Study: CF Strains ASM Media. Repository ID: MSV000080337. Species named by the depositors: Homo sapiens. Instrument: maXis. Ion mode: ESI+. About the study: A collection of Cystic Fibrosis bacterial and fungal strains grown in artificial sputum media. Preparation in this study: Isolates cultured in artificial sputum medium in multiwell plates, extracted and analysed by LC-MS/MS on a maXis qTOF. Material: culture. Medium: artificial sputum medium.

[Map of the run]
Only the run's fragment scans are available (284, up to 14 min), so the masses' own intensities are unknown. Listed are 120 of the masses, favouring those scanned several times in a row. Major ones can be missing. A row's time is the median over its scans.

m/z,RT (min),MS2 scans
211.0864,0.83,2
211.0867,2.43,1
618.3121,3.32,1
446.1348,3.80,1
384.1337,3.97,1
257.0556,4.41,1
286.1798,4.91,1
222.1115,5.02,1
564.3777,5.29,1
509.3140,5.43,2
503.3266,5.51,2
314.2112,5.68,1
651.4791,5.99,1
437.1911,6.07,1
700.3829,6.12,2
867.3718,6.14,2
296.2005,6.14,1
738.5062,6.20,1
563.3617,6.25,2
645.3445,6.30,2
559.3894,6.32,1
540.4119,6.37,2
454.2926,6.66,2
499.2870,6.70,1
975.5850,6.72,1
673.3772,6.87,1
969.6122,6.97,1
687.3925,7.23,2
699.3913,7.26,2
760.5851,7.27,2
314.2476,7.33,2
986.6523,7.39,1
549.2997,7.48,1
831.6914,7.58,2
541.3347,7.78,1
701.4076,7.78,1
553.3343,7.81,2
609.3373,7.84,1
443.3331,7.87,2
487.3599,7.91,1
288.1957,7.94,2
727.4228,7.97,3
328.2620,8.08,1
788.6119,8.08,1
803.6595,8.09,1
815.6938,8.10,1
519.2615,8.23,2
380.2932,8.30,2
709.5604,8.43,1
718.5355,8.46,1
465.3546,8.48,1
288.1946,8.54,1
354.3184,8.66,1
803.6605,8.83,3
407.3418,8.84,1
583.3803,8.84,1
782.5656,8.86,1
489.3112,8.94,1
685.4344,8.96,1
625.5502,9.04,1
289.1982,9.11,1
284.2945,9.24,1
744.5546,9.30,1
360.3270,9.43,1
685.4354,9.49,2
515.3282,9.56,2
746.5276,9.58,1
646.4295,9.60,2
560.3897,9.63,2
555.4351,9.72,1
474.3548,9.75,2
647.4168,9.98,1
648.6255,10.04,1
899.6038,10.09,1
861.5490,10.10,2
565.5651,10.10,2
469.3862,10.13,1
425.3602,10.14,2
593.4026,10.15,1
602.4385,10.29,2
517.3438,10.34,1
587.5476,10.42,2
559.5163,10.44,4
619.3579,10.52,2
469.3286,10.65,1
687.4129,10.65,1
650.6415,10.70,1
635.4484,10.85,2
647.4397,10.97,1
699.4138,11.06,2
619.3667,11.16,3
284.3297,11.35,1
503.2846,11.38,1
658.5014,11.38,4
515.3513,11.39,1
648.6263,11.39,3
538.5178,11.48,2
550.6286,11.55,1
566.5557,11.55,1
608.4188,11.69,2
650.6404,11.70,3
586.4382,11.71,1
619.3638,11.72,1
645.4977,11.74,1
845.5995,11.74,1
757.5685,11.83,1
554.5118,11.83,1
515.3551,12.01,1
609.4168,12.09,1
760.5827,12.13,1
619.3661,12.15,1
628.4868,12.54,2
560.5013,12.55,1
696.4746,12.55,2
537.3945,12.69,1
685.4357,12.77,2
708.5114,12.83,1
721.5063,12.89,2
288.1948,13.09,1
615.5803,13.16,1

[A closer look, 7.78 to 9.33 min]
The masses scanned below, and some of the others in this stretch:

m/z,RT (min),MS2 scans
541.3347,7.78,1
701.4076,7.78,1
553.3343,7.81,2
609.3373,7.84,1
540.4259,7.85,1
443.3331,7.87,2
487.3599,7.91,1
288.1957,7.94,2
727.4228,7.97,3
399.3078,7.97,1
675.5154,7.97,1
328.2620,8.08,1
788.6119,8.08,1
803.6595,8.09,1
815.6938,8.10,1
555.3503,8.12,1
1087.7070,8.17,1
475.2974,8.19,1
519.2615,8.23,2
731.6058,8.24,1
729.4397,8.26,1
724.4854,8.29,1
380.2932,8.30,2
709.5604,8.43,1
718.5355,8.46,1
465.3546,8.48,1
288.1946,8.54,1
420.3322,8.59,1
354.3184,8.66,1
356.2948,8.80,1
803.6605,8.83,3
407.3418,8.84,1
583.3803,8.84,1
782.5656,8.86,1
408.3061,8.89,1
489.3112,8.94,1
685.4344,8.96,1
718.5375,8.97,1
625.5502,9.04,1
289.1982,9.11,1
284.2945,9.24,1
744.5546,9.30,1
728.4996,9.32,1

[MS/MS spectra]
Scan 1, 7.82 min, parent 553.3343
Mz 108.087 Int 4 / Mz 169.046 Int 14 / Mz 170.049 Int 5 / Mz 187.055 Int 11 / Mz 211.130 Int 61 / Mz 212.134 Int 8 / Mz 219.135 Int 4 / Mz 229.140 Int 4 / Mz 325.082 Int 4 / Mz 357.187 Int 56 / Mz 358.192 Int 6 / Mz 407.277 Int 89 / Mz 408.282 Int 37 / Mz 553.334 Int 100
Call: Ion C28H50NaO9+, likely [M+Na]+ of C28H50O9; structure open. Estimated probability 0.96.
Structure candidates for C28H50O9 [M+Na]+, most likely first:
CCCCCCC=CCC(CC(=O)OC(CCCCCCC)CC(=O)O)OC1OC(C)C(O)C(O)C1O (12%)
CCCCCCCC=CC(CC(=O)O)OC(=O)CC(CCCCCCC)OC1OC(C)C(O)C(O)C1O (in silico) (11%)
none of these (77%)
Peak formulas, by exact mass:
553.334: C28H50NaO9+ precursor
407.277: C22H40NaO5+
357.187: C16H30NaO7+
229.140: C10H22NaO4+
219.135: C12H20NaO2+
211.130: C10H20NaO3+
169.046: C6H10NaO4+

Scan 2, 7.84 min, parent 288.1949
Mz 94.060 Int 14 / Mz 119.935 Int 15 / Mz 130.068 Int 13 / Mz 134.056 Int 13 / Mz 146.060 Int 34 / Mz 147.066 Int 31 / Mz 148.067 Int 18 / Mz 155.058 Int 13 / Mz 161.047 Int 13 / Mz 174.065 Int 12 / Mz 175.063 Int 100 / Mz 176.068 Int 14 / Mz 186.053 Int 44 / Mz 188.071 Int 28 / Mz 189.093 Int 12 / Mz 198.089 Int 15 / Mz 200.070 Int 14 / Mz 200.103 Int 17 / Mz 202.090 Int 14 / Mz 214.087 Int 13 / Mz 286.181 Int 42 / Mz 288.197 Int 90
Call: Tentative composition C18H26NO2+.

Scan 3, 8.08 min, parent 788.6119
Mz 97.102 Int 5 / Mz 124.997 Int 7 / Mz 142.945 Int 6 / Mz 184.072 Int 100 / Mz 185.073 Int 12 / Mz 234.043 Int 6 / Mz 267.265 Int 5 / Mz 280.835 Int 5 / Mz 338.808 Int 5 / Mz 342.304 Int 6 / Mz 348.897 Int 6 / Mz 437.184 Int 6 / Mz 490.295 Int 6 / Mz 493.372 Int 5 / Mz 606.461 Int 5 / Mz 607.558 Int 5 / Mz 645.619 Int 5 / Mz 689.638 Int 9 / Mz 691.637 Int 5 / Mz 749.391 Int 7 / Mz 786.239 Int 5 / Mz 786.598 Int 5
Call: Ion C44H87NO8P+, likely [M+H]+ of C44H86NO8P; structure open. Estimated probability 0.75.
Peak formulas, by exact mass:
645.619: C43H81O3+
490.295: C24H45NO7P+
184.072: C5H15NO4P+
97.102: C7H13+

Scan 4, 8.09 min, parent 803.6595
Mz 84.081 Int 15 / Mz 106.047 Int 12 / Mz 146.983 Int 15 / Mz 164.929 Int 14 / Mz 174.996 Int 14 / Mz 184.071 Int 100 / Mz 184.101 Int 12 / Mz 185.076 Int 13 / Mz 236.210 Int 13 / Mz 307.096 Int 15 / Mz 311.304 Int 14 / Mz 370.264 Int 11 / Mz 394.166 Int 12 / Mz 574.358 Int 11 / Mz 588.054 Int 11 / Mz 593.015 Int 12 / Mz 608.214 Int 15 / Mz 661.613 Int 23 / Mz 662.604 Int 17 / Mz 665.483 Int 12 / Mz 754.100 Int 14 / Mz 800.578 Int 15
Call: The ion is C45H92N2O7P+. This scan alone may not settle the call.

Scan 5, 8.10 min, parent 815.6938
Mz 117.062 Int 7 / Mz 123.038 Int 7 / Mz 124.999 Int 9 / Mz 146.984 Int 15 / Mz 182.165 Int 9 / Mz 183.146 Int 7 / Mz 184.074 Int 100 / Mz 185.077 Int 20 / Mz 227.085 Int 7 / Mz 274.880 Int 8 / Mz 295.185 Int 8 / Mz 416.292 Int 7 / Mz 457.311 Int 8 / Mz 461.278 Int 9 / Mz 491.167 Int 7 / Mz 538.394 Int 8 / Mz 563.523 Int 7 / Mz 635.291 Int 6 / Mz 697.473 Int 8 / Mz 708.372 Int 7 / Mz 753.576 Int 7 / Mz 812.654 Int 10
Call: Ion C47H96N2O6P+, likely [M+H]+ of C47H95N2O6P; structure open. This scan alone may not settle the call. Estimated probability 0.82.
Peak formulas, by exact mass:
563.523: C32H72N2O3P+
184.074: C5H15NO4P+
146.984: C4H4O4P+

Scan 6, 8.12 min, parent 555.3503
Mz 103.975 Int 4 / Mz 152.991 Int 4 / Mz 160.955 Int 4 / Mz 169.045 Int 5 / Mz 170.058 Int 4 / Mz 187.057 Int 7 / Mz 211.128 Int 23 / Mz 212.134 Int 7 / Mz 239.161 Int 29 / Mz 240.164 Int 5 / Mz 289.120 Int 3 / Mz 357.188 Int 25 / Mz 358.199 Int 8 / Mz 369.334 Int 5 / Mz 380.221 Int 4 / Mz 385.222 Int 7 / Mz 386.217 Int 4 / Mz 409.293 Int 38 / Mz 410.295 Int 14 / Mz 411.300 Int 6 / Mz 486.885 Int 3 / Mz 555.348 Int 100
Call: Tentatively CCCCCCCCCC(CC(=O)O)OC(=O)CC(CCCCCCC)OC1OC(C)C(O)C(O)C1O or a related isomer (C28H52O9, [M+Na]+). Estimated probability 0.51.
Structure candidates for C28H52O9 [M+Na]+, most likely first:
CCCCCCCCCC(CC(=O)O)OC(=O)CC(CCCCCCC)OC1OC(C)C(O)C(O)C1O (40%)
CCCCCCCCCC(CC(=O)OC(CCCCCCC)CC(=O)O)OC1OC(C)C(O)C(O)C1O (15%)
none of these (45%)
Peak formulas, by exact mass:
555.348: C28H52NaO9+ precursor
409.293: C22H42NaO5+
369.334: C23H45O3+
357.188: C16H30NaO7+
239.161: C12H24NaO3+
187.057: C6H12NaO5+

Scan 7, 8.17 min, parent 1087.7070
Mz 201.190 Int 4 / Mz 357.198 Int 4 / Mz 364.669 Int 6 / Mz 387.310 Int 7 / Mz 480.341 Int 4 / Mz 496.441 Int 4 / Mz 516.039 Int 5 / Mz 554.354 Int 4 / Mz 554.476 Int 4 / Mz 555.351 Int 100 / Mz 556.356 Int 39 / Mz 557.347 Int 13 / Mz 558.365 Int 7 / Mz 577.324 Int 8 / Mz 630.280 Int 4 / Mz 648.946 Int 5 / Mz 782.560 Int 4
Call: Comes out with scan 6, and the two masses fit one molecule, C28H52O9, as [M+Na]+ there and [2M+Na]+ here. That would make the ion C56H104NaO18+.

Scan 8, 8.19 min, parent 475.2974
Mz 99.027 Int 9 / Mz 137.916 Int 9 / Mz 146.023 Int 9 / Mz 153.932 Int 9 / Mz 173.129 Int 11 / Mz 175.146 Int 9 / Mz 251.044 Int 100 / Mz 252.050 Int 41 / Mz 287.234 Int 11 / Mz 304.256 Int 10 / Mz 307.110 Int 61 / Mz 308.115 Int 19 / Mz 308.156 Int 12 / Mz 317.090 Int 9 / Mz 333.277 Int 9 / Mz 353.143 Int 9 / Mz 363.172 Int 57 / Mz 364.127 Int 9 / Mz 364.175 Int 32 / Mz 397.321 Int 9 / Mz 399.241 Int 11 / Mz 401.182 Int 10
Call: Tentative composition C28H44O4P+.

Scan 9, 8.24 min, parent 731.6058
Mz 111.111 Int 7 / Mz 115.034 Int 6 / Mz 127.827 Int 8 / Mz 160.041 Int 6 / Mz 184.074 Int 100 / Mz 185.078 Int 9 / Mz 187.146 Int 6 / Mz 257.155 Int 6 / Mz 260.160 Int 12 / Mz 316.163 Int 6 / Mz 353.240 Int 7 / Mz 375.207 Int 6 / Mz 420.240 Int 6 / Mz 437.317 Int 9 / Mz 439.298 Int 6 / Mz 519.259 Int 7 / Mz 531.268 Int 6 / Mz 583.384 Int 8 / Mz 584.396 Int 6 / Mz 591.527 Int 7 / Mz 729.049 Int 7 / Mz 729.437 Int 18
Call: Fragments are those of a sphingomyelin. Mass fits SM 36:1;O2, C41H83N2O6P, as [M+H]+.
Peak formulas, by exact mass:
437.317: C21H46N2O5P+
257.155: C17H21O2+
184.074: C5H15NO4P+

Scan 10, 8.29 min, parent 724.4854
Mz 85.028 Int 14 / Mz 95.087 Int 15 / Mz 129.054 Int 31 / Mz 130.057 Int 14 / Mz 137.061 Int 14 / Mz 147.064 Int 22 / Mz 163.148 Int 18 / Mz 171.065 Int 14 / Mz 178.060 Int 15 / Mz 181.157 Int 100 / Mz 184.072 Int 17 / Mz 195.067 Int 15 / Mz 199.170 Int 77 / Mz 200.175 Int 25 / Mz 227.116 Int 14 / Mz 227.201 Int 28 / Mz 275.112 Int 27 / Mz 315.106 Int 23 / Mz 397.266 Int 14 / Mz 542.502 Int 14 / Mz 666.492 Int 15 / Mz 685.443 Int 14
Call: Tentative composition C36H70NO13+. Estimated probability 0.58.
Structure candidates for C36H66O13 [M+NH4]+, most likely first:
CCCCCCCCCC(CC(=O)O)OC(=O)CC(CCCCCCCCC)OC1OC(C)C(O)C(O)C1OC1OC(C)C(O)C(O)C1O (10%)
CCCCCCOC(=O)CCCCCCCC=CCCCCCCC(C)OC1OC(CO)C(O)C(O)C1OC1OC(CO)C(O)C(O)C1O (8%)
CCCCCCCCCCCC(=O)OCC1OC(COC(=O)CCCCCCCCCCC)(OC2OC(CO)C(O)C(O)C2O)C(O)C1O (4%)
CCCCCCCCCCCC(=O)OCC1OC(OC2C(CO)OC(O)C(O)C2OC(=O)CCCCCCCCCCC)C(O)C(O)C1O (4%)
CCCCCCCCCCCC(=O)OCC1OC(OC2(CO)OC(COC(=O)CCCCCCCCCCC)C(O)C2O)C(O)C(O)C1O (3%)
none of these (71%)
Peak formulas, by exact mass:
315.106: C14H19O8+
275.112: C12H19O7+
227.201: C14H27O2+
199.170: C12H23O2+
171.065: C8H11O4+
163.148: C12H19+
137.061: C8H9O2+
129.054: C6H9O3+
95.087: C7H11+
85.028: C4H5O2+

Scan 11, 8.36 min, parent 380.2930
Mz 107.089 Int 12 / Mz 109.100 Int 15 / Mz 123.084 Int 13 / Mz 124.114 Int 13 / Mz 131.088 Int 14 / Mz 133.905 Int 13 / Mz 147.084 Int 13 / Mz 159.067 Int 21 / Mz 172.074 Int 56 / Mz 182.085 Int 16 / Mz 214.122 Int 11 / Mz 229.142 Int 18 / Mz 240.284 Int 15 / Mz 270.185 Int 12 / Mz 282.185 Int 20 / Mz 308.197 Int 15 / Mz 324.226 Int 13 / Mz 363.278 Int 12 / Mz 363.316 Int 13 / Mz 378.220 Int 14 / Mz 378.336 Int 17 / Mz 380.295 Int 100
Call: Tentative composition C26H38NO+. This scan alone may not settle the call.

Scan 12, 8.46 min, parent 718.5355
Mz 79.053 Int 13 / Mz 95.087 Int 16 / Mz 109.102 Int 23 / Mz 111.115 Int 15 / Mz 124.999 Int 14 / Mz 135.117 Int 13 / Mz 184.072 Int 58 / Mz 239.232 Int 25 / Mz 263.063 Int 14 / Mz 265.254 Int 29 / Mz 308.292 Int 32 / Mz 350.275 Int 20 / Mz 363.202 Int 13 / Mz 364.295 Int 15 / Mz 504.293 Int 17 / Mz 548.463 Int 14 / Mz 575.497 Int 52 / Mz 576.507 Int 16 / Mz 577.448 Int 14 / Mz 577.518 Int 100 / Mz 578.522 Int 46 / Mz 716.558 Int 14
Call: The ion is C39H77NO8P+. Estimated probability 0.97.
Peak formulas, by exact mass:
577.518: C37H69O4+
576.507: C33H71NO4P+
364.295: C19H43NO3P+
265.254: C18H33O+
184.072: C5H15NO4P+
135.117: C10H15+
124.999: C2H6O4P+
109.102: C8H13+
95.087: C7H11+
79.053: C6H7+

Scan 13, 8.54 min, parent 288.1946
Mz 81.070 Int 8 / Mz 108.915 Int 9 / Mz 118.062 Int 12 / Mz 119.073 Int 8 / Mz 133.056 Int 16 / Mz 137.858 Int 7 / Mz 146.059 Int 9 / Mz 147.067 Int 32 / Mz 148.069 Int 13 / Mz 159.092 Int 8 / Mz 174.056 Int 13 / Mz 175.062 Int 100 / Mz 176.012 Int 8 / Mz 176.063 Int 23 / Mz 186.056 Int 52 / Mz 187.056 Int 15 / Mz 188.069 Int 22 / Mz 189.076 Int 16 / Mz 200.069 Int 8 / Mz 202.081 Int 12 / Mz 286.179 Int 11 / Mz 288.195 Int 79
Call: Tentative composition C18H26NO2+.

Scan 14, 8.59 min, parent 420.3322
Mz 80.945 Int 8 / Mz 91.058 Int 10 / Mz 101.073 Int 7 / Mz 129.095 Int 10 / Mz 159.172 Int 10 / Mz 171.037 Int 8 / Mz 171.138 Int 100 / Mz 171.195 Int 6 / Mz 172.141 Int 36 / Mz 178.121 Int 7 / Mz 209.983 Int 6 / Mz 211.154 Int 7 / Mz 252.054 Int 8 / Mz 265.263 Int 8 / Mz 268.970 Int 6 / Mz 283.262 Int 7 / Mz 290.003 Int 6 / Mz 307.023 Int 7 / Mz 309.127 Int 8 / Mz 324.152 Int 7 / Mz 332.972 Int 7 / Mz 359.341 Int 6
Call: Tentatively Triethylene glycol bis(2-ethylhexanoate), CCCCC(CC)C(=O)OCCOCCOCCOC(=O)C(CC)CCCC or a related isomer (C22H42O6, [M+NH4]+). Estimated probability 0.58.
Peak formulas, by exact mass:
283.262: C18H35O2+
171.138: C10H19O2+

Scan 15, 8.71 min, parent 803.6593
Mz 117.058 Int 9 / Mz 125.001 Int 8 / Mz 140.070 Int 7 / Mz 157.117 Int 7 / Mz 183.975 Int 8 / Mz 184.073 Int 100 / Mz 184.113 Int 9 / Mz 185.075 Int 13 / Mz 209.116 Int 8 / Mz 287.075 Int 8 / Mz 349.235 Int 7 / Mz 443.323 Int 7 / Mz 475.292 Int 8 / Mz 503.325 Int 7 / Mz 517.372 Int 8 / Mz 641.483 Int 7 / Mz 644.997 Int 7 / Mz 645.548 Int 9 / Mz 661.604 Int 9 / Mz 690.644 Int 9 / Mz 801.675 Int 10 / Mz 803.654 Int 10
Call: Tentative composition C45H92N2O7P+. This scan alone may not settle the call. Estimated probability 0.78.
Peak formulas, by exact mass:
690.644: C44H84NO4+
443.323: C20H48N2O6P+
209.116: C12H17O3+
184.113: C13H14N+
184.073: C5H15NO4P+
140.070: C7H10NO2+

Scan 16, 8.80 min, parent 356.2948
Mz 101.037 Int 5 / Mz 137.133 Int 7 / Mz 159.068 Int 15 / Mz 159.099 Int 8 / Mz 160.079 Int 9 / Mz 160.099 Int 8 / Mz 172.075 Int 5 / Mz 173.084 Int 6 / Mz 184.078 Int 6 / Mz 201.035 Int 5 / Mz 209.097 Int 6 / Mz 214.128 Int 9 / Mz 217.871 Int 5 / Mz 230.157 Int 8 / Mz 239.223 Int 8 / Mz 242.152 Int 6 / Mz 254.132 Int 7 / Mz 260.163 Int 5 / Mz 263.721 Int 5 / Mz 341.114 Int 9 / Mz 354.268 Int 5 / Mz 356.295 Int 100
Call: Tentative composition C24H38NO+.

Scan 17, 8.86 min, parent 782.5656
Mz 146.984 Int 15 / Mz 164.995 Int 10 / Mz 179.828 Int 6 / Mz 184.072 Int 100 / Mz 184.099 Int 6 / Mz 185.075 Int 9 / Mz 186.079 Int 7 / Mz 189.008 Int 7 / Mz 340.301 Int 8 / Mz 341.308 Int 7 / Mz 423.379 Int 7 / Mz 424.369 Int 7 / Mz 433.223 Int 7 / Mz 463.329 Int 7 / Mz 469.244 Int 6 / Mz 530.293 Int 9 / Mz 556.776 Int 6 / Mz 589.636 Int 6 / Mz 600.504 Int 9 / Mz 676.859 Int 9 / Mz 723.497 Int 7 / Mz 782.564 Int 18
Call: Probably PC 36:4, C44H80NO8P, as [M+H]+. Estimated probability 0.75.
Peak formulas, by exact mass:
782.564: C44H81NO8P+ precursor
723.497: C41H72O8P+ (loss of C3H9N)
340.301: C24H38N+
184.072: C5H15NO4P+
164.995: C4H6O5P+
146.984: C4H4O4P+

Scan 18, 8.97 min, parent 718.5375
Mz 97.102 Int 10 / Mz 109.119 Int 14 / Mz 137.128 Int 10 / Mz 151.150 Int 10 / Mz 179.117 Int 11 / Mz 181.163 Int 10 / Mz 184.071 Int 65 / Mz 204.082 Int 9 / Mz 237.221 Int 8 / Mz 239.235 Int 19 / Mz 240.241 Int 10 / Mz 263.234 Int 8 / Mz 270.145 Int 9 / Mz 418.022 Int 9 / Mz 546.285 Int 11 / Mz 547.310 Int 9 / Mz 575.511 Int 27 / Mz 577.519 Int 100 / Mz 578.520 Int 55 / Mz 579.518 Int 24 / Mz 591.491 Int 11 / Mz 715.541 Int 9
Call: The ion is C39H77NO8P+. Estimated probability 1.00. Class: Glycerophospholipids.
Peak formulas, by exact mass:
591.491: C37H68O3P+
577.519: C37H69O4+
270.145: C10H25NO5P+
239.235: C16H31O+
237.221: C16H29O+
204.082: C15H10N+
97.102: C7H13+

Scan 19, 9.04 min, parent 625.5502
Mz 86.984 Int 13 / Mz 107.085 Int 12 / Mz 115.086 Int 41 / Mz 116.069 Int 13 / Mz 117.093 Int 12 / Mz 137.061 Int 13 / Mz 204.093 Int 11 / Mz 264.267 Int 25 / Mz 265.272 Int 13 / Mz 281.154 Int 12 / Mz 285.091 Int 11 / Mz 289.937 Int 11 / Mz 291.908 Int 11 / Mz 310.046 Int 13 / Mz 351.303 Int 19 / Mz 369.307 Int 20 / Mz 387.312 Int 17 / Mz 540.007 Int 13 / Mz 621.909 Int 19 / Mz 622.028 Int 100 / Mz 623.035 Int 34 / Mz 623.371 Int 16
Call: Tentative composition C37H73N2O5+. Some main peaks are unassigned, so the spectrum may be mixed.

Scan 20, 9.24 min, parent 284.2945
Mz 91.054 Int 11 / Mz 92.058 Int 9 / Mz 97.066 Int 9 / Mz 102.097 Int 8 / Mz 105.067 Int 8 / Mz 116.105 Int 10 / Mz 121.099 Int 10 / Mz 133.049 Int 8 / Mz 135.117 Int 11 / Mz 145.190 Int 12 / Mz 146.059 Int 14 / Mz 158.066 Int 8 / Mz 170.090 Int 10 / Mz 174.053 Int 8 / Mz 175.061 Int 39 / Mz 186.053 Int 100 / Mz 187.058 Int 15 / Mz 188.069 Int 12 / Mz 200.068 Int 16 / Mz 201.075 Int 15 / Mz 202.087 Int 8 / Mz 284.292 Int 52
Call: Tentative composition C18H38NO+. Some main peaks are unassigned, so the spectrum may be mixed.

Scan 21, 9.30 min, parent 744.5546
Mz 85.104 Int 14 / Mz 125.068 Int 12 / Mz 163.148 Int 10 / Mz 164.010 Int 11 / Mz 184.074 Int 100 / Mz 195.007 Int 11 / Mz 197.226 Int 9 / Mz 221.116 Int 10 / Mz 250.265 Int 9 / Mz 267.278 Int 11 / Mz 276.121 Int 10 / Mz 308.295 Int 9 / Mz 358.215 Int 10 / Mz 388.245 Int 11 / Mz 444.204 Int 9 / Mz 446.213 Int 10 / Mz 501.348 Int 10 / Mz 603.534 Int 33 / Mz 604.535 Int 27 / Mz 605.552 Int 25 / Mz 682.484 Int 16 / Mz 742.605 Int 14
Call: Tentative composition C41H79NO8P+. Estimated probability 0.75.
Peak formulas, by exact mass:
682.484: C38H69NO7P+
605.552: C39H73O4+
603.534: C39H71O4+
388.245: C16H39NO7P+
308.295: C20H38NO+
221.116: C13H17O3+
197.226: C14H29+
184.074: C5H15NO4P+
164.010: C4H7NO4P+
163.148: C12H19+

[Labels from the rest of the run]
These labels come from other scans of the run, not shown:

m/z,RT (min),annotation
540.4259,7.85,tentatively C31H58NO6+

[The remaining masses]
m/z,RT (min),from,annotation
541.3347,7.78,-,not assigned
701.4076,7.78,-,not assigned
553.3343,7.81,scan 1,probably C28H50O9 [M+Na]+
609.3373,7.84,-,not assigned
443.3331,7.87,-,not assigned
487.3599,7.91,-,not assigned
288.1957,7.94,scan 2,tentatively C18H26NO2+
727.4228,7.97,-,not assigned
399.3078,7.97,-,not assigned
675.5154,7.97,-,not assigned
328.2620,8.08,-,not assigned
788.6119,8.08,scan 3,probably C44H86NO8P [M+H]+
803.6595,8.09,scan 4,probably C45H92N2O7P+
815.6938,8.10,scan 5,probably C47H95N2O6P [M+H]+
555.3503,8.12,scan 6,"tentatively CCCCCCCCCC(CC(=O)O)OC(=O)CC(CCCCCCC)OC1OC(C)C(O)C(O)C1O or an isomer, C28H52O9 [M+Na]+"
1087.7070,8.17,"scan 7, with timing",probably [2M+Na]+ of the molecule that gives 555.3503 (C28H52O9)
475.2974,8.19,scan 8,tentatively C28H44O4P+
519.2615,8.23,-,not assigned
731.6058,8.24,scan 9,"SM 36:1;O2, C41H83N2O6P [M+H]+"
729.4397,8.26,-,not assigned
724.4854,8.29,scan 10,tentatively C36H70NO13+
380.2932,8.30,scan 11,tentatively C26H38NO+
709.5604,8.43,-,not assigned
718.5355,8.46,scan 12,C39H77NO8P+
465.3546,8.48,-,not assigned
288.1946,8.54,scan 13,tentatively C18H26NO2+
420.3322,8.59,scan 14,"tentatively Triethylene glycol bis(2-ethylhexanoate) or an isomer, C22H42O6 [M+NH4]+, usually a lab contaminant"
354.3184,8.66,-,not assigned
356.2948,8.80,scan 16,tentatively C24H38NO+
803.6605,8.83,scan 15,tentatively C45H92N2O7P+
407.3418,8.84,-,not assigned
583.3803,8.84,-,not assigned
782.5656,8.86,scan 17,"likely PC 36:4, C44H80NO8P [M+H]+"
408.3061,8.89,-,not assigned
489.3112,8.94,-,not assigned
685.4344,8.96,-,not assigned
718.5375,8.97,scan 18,C39H77NO8P+
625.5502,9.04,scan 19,tentatively C37H73N2O5+ (the spectrum may be mixed)
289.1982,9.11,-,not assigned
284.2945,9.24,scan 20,tentatively C18H38NO+ (the spectrum may be mixed)
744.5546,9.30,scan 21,tentatively C41H79NO8P+
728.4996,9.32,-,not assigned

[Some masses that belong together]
- At 8.12 min, 2 masses probably come from one molecule, tentatively CCCCCCCCCC(CC(=O)O)OC(=O)CC(CCCCCCC)OC1OC(C)C(O)C(O)C1O or an isomer (C28H52O9): 555.3503 [M+Na]+ and 1087.7070 [2M+Na]+.